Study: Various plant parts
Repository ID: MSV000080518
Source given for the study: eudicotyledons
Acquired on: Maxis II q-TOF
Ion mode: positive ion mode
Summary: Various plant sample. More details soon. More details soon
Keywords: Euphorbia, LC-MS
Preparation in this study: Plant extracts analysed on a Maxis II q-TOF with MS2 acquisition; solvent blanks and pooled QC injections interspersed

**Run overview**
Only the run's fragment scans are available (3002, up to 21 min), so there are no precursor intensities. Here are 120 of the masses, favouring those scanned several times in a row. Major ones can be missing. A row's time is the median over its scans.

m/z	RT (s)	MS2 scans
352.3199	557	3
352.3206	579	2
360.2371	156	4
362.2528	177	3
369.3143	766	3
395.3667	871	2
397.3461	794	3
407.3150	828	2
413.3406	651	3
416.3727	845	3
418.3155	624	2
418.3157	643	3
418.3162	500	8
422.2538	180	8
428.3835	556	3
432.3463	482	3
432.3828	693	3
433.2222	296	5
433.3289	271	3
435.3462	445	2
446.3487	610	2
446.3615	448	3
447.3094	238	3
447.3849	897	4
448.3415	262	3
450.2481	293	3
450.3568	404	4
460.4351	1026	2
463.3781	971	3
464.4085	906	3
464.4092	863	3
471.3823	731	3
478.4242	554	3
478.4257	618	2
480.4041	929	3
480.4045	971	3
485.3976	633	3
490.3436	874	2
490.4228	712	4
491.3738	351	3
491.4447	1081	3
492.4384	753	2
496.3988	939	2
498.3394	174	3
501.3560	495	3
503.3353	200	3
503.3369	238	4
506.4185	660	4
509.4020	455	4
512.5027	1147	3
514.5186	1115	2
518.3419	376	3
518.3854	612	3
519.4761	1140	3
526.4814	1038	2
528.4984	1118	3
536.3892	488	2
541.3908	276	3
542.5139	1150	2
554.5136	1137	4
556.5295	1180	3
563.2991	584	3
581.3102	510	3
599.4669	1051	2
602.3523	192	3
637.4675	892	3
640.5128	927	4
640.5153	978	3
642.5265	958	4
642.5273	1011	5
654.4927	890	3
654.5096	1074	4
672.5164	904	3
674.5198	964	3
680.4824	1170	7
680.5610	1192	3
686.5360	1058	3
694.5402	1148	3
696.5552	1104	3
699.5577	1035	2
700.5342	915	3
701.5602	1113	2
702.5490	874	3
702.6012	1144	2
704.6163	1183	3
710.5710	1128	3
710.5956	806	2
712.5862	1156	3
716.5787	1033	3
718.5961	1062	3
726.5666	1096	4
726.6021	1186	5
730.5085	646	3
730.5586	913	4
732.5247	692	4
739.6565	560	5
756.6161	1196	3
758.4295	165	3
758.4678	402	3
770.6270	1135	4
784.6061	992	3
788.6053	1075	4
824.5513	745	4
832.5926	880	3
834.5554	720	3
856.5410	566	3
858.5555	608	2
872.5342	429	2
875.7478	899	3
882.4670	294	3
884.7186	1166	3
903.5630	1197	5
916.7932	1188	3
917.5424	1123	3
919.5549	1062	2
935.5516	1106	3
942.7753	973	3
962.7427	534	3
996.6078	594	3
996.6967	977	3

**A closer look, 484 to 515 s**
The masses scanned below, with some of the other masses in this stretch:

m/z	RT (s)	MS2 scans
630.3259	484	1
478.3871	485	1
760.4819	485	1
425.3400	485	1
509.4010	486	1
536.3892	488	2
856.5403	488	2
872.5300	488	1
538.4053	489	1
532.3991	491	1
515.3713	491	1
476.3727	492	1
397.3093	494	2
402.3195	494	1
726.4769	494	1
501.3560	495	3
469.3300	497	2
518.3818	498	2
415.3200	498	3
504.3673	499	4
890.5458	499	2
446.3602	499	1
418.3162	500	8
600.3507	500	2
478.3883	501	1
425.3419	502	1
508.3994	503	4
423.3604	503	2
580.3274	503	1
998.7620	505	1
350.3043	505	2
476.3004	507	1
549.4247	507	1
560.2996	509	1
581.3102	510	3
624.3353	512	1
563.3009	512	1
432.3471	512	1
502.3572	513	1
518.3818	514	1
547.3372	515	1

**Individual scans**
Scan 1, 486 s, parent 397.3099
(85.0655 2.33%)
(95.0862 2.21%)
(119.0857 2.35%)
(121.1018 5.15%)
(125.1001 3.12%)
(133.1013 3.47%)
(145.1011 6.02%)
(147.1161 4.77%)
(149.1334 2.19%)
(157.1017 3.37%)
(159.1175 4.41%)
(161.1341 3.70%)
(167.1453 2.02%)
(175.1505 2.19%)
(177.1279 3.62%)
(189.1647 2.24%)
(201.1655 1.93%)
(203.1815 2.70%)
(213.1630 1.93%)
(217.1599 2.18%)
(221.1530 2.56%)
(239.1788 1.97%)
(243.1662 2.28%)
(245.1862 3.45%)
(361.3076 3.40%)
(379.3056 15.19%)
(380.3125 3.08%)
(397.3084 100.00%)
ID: Ion formula probably C27H41O2+.
Peak assignments:
- 85.0655: C5H9O+
- 95.0862: C7H11+
- 119.0857: C9H11+
- 145.1011: C11H13+
- 157.1017: C12H13+
- 177.1279: C12H17O+
- 189.1647: C14H21+
- 201.1655: C15H21+
- 213.1630: C16H21+
- 217.1599: C15H21O+
- 221.1530: C14H21O2+
- 239.1788: C18H23+
- 397.3084: C27H41O2+ (precursor)

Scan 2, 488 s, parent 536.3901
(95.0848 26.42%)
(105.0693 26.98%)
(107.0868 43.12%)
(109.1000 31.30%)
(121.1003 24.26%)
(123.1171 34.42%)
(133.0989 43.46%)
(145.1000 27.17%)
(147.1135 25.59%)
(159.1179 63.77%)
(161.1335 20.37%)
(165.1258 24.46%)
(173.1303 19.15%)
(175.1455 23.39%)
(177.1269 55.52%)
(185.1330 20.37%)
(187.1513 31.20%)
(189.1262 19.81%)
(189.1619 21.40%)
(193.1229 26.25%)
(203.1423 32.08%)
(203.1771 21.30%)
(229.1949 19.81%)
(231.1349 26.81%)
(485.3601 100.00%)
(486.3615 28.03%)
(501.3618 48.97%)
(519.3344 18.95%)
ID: Ion formula probably C31H54NO6+. This scan alone may not settle the call.
Peak assignments:
- 95.0848: C7H11+
- 105.0693: C8H9+
- 107.0868: C8H11+
- 109.1000: C8H13+
- 145.1000: C11H13+
- 165.1258: C11H17O+
- 173.1303: C13H17+
- 177.1269: C12H17O+
- 185.1330: C14H17+
- 189.1262: C13H17O+
- 189.1619: C14H21+
- 193.1229: C12H17O2+
- 203.1423: C14H19O+
- 203.1771: C15H23+
- 229.1949: C17H25+
- 231.1349: C15H19O2+
- 501.3618: C31H49O5+

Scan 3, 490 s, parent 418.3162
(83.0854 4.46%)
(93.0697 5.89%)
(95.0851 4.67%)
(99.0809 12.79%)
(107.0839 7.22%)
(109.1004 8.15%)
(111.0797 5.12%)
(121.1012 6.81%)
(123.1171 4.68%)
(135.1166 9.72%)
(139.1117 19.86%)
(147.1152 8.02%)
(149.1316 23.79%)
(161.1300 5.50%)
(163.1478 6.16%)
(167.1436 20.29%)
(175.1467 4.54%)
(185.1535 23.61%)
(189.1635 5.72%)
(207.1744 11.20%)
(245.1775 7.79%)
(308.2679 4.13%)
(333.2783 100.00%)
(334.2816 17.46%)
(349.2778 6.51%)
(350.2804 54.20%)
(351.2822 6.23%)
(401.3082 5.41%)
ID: Tentative formulas, best first: C22H44NO6+ 0.45.

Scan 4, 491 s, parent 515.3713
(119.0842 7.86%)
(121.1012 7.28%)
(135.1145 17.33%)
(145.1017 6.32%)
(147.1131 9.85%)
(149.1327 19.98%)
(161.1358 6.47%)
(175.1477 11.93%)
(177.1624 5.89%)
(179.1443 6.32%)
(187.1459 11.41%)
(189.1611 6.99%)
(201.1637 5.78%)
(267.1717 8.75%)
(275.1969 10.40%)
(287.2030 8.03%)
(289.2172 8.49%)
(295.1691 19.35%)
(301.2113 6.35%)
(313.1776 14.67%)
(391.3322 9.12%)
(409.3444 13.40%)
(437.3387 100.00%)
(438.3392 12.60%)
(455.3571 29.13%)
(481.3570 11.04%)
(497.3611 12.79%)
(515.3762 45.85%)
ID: Ion formula probably C32H51O5+.
Structure candidates for C32H50O5 [M+H]+, most likely first:
- 3-O-Acetyloleanderolide, CC(=O)OC1CCC2(C)C(CCC3(C)C2CC(O)C24OC(=O)C5(CCC(C)(C)CC52)CCC34C)C1(C)C (11%)
- not listed (89%)
Peak assignments:
- 119.0842: C9H11+
- 145.1017: C11H13+
- 177.1624: C13H21+
- 179.1443: C12H19O+
- 187.1459: C14H19+
- 189.1611: C14H21+
- 201.1637: C15H21+
- 267.1717: C19H23O+
- 275.1969: C18H27O2+
- 287.2030: C19H27O2+
- 289.2172: C19H29O2+
- 313.1776: C20H25O3+
- 391.3322: C29H43+
- 409.3444: C29H45O+
- 437.3387: C30H45O2+
- 497.3611: C32H49O4+
- 515.3762: C32H51O5+ (precursor)

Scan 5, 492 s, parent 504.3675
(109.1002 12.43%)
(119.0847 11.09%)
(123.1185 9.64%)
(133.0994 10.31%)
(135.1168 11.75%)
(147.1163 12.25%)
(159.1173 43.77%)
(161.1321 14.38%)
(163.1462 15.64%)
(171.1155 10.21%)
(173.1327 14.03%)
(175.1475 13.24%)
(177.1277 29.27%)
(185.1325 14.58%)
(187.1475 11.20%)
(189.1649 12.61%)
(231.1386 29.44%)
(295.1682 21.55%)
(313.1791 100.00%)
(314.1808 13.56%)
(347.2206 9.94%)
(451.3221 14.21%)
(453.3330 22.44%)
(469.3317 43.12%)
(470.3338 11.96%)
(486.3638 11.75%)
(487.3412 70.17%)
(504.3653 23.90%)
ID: Ion C30H50NO5+, likely [M+NH4]+ of C30H46O5; structure open.
Peak assignments:
- 109.1002: C8H13+
- 119.0847: C9H11+
- 171.1155: C13H15+
- 173.1327: C13H17+
- 177.1277: C12H17O+
- 185.1325: C14H17+
- 187.1475: C14H19+
- 189.1649: C14H21+
- 231.1386: C15H19O2+
- 347.2206: C21H31O4+
- 451.3221: C30H43O3+
- 469.3317: C30H45O4+
- 487.3412: C30H47O5+
- 504.3653: C30H50NO5+ (precursor)

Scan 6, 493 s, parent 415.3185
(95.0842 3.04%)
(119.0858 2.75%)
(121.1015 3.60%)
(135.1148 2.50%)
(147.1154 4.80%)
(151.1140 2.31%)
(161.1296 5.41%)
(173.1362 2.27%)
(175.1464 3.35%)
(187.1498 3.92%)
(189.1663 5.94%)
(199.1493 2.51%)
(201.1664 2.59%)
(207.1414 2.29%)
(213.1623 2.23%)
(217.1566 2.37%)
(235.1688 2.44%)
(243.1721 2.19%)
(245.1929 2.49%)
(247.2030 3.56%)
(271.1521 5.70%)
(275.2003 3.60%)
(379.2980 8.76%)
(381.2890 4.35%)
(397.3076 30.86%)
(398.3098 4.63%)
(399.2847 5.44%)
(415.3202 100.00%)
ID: Composition C27H43O3+; not identified further.
Peak assignments:
- 95.0842: C7H11+
- 119.0858: C9H11+
- 187.1498: C14H19+
- 199.1493: C15H19+
- 213.1623: C16H21+
- 217.1566: C15H21O+
- 235.1688: C15H23O2+
- 243.1721: C17H23O+
- 247.2030: C17H27O+
- 275.2003: C18H27O2+
- 379.2980: C27H39O+
- 397.3076: C27H41O2+
- 399.2847: C26H39O3+
- 415.3202: C27H43O3+ (precursor)

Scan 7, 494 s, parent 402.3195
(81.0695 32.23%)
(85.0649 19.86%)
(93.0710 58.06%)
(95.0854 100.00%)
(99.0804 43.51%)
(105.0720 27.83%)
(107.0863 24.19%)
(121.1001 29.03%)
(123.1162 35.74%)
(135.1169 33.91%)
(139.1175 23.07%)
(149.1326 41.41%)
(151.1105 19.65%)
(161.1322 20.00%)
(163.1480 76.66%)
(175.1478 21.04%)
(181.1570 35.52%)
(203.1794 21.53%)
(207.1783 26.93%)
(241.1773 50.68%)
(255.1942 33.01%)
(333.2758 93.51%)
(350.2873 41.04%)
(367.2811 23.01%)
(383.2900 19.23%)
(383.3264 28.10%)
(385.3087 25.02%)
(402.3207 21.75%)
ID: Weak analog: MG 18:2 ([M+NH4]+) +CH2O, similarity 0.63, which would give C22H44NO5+. Tentative formulas, best first: C22H44NO5+ 0.60. Under C22H44NO5+: fragments: 367.2811 C22H39O4+, 350.2873 C18H40NO5+, 255.1942 C15H27O3+, 241.1773 C14H25O3+, 203.1794 C15H23+, 181.1570 C12H21O+, 151.1105 C10H15O+, 107.0863 C8H11+, 99.0804 C6H11O+, 95.0854 C7H11+, 93.0710 C7H9+, 85.0649 C5H9O+, 81.0695 C6H9+. Losses from the precursor: H2O + NH3 to 367.2811.

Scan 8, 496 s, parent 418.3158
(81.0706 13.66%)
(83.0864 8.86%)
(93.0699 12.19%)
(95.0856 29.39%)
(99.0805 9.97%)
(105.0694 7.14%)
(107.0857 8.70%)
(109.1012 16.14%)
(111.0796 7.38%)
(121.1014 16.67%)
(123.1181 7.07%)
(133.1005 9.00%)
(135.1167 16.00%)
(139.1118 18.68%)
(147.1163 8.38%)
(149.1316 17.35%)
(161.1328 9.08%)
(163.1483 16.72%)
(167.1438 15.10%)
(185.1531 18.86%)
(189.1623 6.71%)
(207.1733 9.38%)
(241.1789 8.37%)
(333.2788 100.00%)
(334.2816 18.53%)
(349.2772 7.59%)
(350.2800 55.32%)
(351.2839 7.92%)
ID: Tentative formulas, best first: C22H44NO6+ 0.42. By mass alone: 83.0864 C6H11+, 81.0706 C6H9+.

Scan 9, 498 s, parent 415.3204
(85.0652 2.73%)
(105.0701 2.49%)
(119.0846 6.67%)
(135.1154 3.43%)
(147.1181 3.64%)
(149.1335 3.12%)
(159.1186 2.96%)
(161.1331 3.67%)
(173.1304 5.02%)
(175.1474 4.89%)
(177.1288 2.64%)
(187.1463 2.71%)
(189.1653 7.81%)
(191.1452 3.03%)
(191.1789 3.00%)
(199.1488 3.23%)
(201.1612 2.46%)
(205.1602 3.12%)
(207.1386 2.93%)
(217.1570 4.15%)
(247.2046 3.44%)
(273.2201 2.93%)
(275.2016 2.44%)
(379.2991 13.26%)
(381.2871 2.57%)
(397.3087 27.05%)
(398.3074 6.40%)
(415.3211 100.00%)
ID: Composition C27H43O3+; not identified further.
Peak assignments:
- 85.0652: C5H9O+
- 105.0701: C8H9+
- 119.0846: C9H11+
- 173.1304: C13H17+
- 177.1288: C12H17O+
- 187.1463: C14H19+
- 189.1653: C14H21+
- 191.1789: C14H23+
- 199.1488: C15H19+
- 201.1612: C15H21+
- 205.1602: C14H21O+
- 207.1386: C13H19O2+
- 217.1570: C15H21O+
- 247.2046: C17H27O+
- 273.2201: C19H29O+
- 275.2016: C18H27O2+
- 379.2991: C27H39O+
- 397.3087: C27H41O2+
- 415.3211: C27H43O3+ (precursor)

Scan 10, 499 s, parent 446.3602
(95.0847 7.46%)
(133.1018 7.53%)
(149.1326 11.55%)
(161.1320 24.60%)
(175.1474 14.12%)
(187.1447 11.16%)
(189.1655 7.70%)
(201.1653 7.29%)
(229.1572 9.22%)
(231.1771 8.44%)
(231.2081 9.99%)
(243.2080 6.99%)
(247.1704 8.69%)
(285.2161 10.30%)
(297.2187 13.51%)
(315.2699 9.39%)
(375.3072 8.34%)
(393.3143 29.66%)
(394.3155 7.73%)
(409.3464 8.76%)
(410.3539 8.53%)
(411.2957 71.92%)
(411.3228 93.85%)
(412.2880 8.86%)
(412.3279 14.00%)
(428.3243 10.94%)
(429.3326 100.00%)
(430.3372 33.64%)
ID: Ion formula probably C28H48NO3+. Likely class: Steroids and steroid derivatives.
Peak assignments:
- 95.0847: C7H11+
- 189.1655: C14H21+
- 201.1653: C15H21+
- 229.1572: C16H21O+
- 231.2081: C17H27+
- 243.2080: C18H27+
- 247.1704: C16H23O2+
- 315.2699: C22H35O+
- 375.3072: C28H39+
- 393.3143: C28H41O+
- 411.3228: C28H43O2+
- 429.3326: C28H45O3+

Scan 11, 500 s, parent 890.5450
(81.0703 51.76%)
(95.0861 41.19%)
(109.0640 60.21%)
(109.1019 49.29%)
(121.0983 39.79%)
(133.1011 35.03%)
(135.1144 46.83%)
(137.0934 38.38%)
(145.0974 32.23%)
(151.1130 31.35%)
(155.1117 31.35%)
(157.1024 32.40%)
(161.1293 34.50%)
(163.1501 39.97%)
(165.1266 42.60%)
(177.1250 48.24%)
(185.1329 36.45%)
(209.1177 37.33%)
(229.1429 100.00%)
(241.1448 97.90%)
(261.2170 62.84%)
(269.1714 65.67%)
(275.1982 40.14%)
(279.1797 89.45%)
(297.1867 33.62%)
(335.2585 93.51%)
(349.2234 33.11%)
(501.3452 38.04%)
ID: Ion formula probably C45H80NO16+. This scan alone may not settle the call.
Peak assignments:
- 81.0703: C6H9+
- 95.0861: C7H11+
- 109.0640: C7H9O+
- 109.1019: C8H13+
- 151.1130: C10H15O+
- 157.1024: C12H13+
- 165.1266: C11H17O+
- 177.1250: C12H17O+
- 185.1329: C14H17+
- 209.1177: C12H17O3+
- 229.1429: C12H21O4+
- 241.1448: C13H21O4+
- 269.1714: C15H25O4+
- 275.1982: C18H27O2+
- 279.1797: C13H27O6+
- 335.2585: C21H35O3+
- 349.2234: C17H33O7+
- 501.3452: C27H49O8+

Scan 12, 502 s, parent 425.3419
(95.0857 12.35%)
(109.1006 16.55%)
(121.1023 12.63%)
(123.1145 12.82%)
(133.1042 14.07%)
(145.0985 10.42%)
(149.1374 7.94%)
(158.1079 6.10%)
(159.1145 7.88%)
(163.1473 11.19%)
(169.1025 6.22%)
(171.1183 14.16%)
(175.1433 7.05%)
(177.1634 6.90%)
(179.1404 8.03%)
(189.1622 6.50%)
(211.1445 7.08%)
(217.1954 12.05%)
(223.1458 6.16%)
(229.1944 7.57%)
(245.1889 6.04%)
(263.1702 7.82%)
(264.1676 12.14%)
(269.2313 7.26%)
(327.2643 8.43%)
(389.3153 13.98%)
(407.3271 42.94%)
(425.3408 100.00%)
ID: Composition C29H45O2+; not identified further.
Peak assignments:
- 95.0857: C7H11+
- 109.1006: C8H13+
- 169.1025: C13H13+
- 171.1183: C13H15+
- 177.1634: C13H21+
- 189.1622: C14H21+
- 217.1954: C16H25+
- 223.1458: C17H19+
- 229.1944: C17H25+
- 245.1889: C17H25O+
- 327.2643: C23H35O+
- 389.3153: C29H41+
- 407.3271: C29H43O+
- 425.3408: C29H45O2+ (precursor)

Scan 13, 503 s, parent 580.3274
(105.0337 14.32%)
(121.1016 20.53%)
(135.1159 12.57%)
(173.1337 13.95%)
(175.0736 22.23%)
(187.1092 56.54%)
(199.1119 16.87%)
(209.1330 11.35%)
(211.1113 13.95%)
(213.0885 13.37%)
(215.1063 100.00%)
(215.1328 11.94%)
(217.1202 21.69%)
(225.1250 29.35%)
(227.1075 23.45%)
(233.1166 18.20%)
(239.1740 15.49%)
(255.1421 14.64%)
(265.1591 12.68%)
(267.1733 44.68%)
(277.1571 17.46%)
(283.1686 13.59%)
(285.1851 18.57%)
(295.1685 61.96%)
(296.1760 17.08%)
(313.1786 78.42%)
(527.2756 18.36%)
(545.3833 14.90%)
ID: Ion C34H46NO7+, likely [M+NH4]+ of C34H42O7; structure open.
Peak assignments:
- 105.0337: C7H5O+
- 173.1337: C13H17+
- 175.0736: C11H11O2+
- 187.1092: C13H15O+
- 199.1119: C14H15O+
- 209.1330: C16H17+
- 211.1113: C15H15O+
- 213.0885: C14H13O2+
- 215.1063: C14H15O2+
- 217.1202: C14H17O2+
- 225.1250: C16H17O+
- 227.1075: C15H15O2+
- 233.1166: C14H17O3+
- 255.1421: C10H23O7+
- 265.1591: C19H21O+
- 267.1733: C19H23O+
- 277.1571: C20H21O+
- 283.1686: C19H23O2+
- 285.1851: C19H25O2+
- 295.1685: C20H23O2+
- 313.1786: C20H25O3+
- 527.2756: C34H39O5+

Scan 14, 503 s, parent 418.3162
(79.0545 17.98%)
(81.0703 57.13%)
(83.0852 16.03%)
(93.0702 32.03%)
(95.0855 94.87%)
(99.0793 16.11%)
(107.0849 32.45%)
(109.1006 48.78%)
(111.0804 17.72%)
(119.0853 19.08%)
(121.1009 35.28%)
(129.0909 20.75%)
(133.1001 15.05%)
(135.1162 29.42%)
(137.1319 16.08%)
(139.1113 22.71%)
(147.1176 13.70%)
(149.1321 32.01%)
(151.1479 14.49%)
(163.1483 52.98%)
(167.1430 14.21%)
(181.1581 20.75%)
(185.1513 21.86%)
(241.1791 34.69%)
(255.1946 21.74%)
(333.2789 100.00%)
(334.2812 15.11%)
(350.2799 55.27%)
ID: Ion formula probably C22H44NO6+. Another ion of the same compound would help confirm this.
Peak assignments:
- 79.0545: C6H7+
- 81.0703: C6H9+
- 83.0852: C6H11+
- 93.0702: C7H9+
- 95.0855: C7H11+
- 99.0793: C6H11O+
- 107.0849: C8H11+
- 109.1006: C8H13+
- 111.0804: C7H11O+
- 119.0853: C9H11+
- 129.0909: C7H13O2+
- 137.1319: C10H17+
- 139.1113: C9H15O+
- 151.1479: C11H19+
- 167.1430: C11H19O+
- 181.1581: C12H21O+
- 185.1513: C11H21O2+
- 241.1791: C14H25O3+
- 255.1946: C15H27O3+

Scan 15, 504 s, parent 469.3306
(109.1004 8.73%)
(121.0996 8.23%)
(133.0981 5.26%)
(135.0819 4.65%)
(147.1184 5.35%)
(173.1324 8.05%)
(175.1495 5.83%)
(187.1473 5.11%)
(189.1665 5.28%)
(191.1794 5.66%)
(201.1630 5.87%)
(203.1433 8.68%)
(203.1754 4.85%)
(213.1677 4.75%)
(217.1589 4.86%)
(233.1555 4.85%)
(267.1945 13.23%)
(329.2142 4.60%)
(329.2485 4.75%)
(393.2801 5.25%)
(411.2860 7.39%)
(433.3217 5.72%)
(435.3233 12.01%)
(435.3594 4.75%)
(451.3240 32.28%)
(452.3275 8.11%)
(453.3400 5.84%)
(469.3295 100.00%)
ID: Ion formula probably C30H45O4+.
Peak assignments:
- 109.1004: C8H13+
- 135.0819: C9H11O+
- 173.1324: C13H17+
- 187.1473: C14H19+
- 191.1794: C14H23+
- 201.1630: C15H21+
- 203.1433: C14H19O+
- 217.1589: C15H21O+
- 233.1555: C15H21O2+
- 267.1945: C16H27O3+
- 329.2142: C21H29O3+
- 329.2485: C22H33O2+
- 393.2801: C27H37O2+
- 411.2860: C27H39O3+
- 451.3240: C30H43O3+
- 469.3295: C30H45O4+ (precursor)

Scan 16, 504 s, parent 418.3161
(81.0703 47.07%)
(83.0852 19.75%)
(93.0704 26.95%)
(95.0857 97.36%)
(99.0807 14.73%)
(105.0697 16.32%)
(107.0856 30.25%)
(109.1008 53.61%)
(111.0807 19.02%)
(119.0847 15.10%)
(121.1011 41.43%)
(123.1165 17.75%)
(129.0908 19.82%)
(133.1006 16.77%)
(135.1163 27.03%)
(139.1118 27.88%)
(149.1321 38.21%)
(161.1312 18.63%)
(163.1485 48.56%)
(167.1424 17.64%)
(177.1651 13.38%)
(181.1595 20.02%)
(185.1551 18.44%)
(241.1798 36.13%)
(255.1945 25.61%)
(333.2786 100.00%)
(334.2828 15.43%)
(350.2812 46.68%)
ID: Ion formula probably C22H44NO6+. Another ion of the same compound would help confirm this.
Peak assignments:
- 81.0703: C6H9+
- 83.0852: C6H11+
- 93.0704: C7H9+
- 95.0857: C7H11+
- 99.0807: C6H11O+
- 105.0697: C8H9+
- 107.0856: C8H11+
- 109.1008: C8H13+
- 111.0807: C7H11O+
- 119.0847: C9H11+
- 129.0908: C7H13O2+
- 139.1118: C9H15O+
- 167.1424: C11H19O+
- 177.1651: C13H21+
- 181.1595: C12H21O+
- 185.1551: C11H21O2+
- 241.1798: C14H25O3+
- 255.1945: C15H27O3+

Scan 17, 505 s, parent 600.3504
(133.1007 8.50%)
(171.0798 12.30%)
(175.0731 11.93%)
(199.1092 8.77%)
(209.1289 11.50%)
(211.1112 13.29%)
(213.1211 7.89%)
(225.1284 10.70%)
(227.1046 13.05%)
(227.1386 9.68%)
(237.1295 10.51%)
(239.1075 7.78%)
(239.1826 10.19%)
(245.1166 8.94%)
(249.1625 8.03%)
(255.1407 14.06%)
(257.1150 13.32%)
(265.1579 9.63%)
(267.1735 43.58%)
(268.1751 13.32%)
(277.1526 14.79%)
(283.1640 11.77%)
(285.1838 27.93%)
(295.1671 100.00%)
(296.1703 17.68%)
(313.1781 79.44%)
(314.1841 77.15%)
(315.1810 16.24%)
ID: Ion formula probably C32H51NNaO8+. Another ion of the same compound would help confirm this.
Peak assignments:
- 171.0798: C12H11O+
- 225.1284: C16H17O+
- 227.1386: C14H20NaO+
- 237.1295: C17H17O+
- 239.1075: C16H15O2+
- 255.1407: C10H23O7+
- 283.1640: C17H24NaO2+

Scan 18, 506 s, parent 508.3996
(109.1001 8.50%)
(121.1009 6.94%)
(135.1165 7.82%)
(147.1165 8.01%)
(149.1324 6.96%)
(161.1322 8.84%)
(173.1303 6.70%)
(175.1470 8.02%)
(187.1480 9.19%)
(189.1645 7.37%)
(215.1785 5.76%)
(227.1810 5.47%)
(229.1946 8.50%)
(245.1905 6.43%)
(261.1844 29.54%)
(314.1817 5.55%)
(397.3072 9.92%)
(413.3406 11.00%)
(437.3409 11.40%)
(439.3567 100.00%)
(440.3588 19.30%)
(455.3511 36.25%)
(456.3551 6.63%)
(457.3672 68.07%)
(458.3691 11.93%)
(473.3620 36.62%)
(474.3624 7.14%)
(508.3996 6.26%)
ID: Ion C30H54NO5+, likely [M+NH4]+ of C30H50O5; structure open.

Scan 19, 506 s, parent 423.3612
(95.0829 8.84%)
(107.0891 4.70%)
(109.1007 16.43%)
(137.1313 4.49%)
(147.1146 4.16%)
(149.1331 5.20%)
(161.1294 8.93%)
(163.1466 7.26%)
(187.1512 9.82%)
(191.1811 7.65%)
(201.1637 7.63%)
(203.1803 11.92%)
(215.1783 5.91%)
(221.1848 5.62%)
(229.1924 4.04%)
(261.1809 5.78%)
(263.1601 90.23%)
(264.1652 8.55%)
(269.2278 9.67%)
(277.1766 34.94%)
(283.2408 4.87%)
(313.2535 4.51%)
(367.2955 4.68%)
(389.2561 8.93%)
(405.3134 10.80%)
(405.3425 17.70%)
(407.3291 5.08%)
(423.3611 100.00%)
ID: Composition C30H47O+; not identified further. This scan alone may not settle the call.

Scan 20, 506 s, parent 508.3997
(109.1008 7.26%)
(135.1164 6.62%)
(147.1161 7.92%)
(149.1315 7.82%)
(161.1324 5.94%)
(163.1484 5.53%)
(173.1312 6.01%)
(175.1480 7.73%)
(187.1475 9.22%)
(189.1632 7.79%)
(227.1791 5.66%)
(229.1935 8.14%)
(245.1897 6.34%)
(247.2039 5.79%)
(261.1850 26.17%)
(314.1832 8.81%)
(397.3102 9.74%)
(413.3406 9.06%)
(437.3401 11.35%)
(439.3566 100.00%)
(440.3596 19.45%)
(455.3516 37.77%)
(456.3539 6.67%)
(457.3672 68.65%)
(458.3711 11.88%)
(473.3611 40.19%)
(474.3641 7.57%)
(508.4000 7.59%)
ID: Ion C30H54NO5+, likely [M+NH4]+ of C30H50O5; structure open.

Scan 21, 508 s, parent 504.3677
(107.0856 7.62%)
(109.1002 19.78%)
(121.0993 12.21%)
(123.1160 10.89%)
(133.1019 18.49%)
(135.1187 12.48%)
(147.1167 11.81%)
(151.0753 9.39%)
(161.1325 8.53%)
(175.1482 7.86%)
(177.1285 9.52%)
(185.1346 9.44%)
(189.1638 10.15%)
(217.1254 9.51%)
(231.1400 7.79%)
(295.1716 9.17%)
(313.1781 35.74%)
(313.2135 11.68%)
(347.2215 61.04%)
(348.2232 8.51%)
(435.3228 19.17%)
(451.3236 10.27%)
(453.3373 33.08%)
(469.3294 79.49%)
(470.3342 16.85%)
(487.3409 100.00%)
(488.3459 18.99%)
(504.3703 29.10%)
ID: Ion C30H50NO5+, likely [M+NH4]+ of C30H46O5; structure open.
Peak assignments:
- 107.0856: C8H11+
- 109.1002: C8H13+
- 151.0753: C9H11O2+
- 177.1285: C12H17O+
- 189.1638: C14H21+
- 231.1400: C15H19O2+
- 313.2135: C21H29O2+
- 347.2215: C21H31O4+
- 451.3236: C30H43O3+
- 469.3294: C30H45O4+
- 487.3409: C30H47O5+
- 504.3703: C30H50NO5+ (precursor)

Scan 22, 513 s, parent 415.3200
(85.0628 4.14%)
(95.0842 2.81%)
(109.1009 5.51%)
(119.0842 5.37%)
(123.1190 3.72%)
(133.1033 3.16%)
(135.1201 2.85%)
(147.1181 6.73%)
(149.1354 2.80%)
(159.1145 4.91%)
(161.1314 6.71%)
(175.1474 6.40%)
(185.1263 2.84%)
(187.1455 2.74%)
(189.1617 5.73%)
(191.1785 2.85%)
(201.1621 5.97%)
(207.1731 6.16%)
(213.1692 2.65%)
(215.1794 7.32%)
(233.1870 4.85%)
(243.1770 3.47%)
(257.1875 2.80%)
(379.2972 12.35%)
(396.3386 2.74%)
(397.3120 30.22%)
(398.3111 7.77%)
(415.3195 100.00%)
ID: Composition C27H43O3+; not identified further.
Peak assignments:
- 85.0628: C5H9O+
- 95.0842: C7H11+
- 109.1009: C8H13+
- 119.0842: C9H11+
- 187.1455: C14H19+
- 189.1617: C14H21+
- 191.1785: C14H23+
- 201.1621: C15H21+
- 207.1731: C14H23O+
- 215.1794: C16H23+
- 233.1870: C16H25O+
- 257.1875: C18H25O+
- 379.2972: C27H39O+
- 397.3120: C27H41O2+
- 415.3195: C27H43O3+ (precursor)

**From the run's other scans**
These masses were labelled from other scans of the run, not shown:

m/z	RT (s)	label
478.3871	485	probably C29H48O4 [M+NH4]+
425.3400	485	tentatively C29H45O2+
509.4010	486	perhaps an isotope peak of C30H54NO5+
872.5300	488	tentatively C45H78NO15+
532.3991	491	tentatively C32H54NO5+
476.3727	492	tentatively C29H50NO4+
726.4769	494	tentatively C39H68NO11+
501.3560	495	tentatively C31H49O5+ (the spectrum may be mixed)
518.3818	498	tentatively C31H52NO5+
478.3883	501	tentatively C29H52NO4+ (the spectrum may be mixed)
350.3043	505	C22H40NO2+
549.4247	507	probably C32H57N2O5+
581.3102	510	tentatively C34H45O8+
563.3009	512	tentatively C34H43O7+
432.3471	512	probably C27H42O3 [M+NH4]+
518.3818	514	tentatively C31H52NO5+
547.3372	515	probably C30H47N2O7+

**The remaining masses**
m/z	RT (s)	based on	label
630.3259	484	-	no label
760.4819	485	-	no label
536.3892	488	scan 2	tentatively C31H54NO6+
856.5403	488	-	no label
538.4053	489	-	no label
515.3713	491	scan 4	tentatively C32H51O5+
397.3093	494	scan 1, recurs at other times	tentatively C27H41O2+ (perhaps background, or a peak's tail)
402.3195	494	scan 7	no label
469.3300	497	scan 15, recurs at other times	tentatively C30H45O4+ (perhaps background, or a peak's tail)
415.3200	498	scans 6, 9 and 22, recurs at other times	C27H43O3+ (perhaps background, or a peak's tail)
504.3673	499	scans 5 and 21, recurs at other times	probably C30H46O5 [M+NH4]+ (perhaps background, or a peak's tail)
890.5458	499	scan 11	tentatively C45H80NO16+
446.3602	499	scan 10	tentatively C28H48NO3+
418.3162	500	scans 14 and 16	tentatively C22H44NO6+
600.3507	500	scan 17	tentatively C32H51NNaO8+
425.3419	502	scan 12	C29H45O2+
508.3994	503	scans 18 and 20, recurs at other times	probably C30H50O5 [M+NH4]+ (perhaps background, or a peak's tail)
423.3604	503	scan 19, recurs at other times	probably C30H47O+ (perhaps background, or a peak's tail)
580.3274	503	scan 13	probably C34H42O7 [M+NH4]+
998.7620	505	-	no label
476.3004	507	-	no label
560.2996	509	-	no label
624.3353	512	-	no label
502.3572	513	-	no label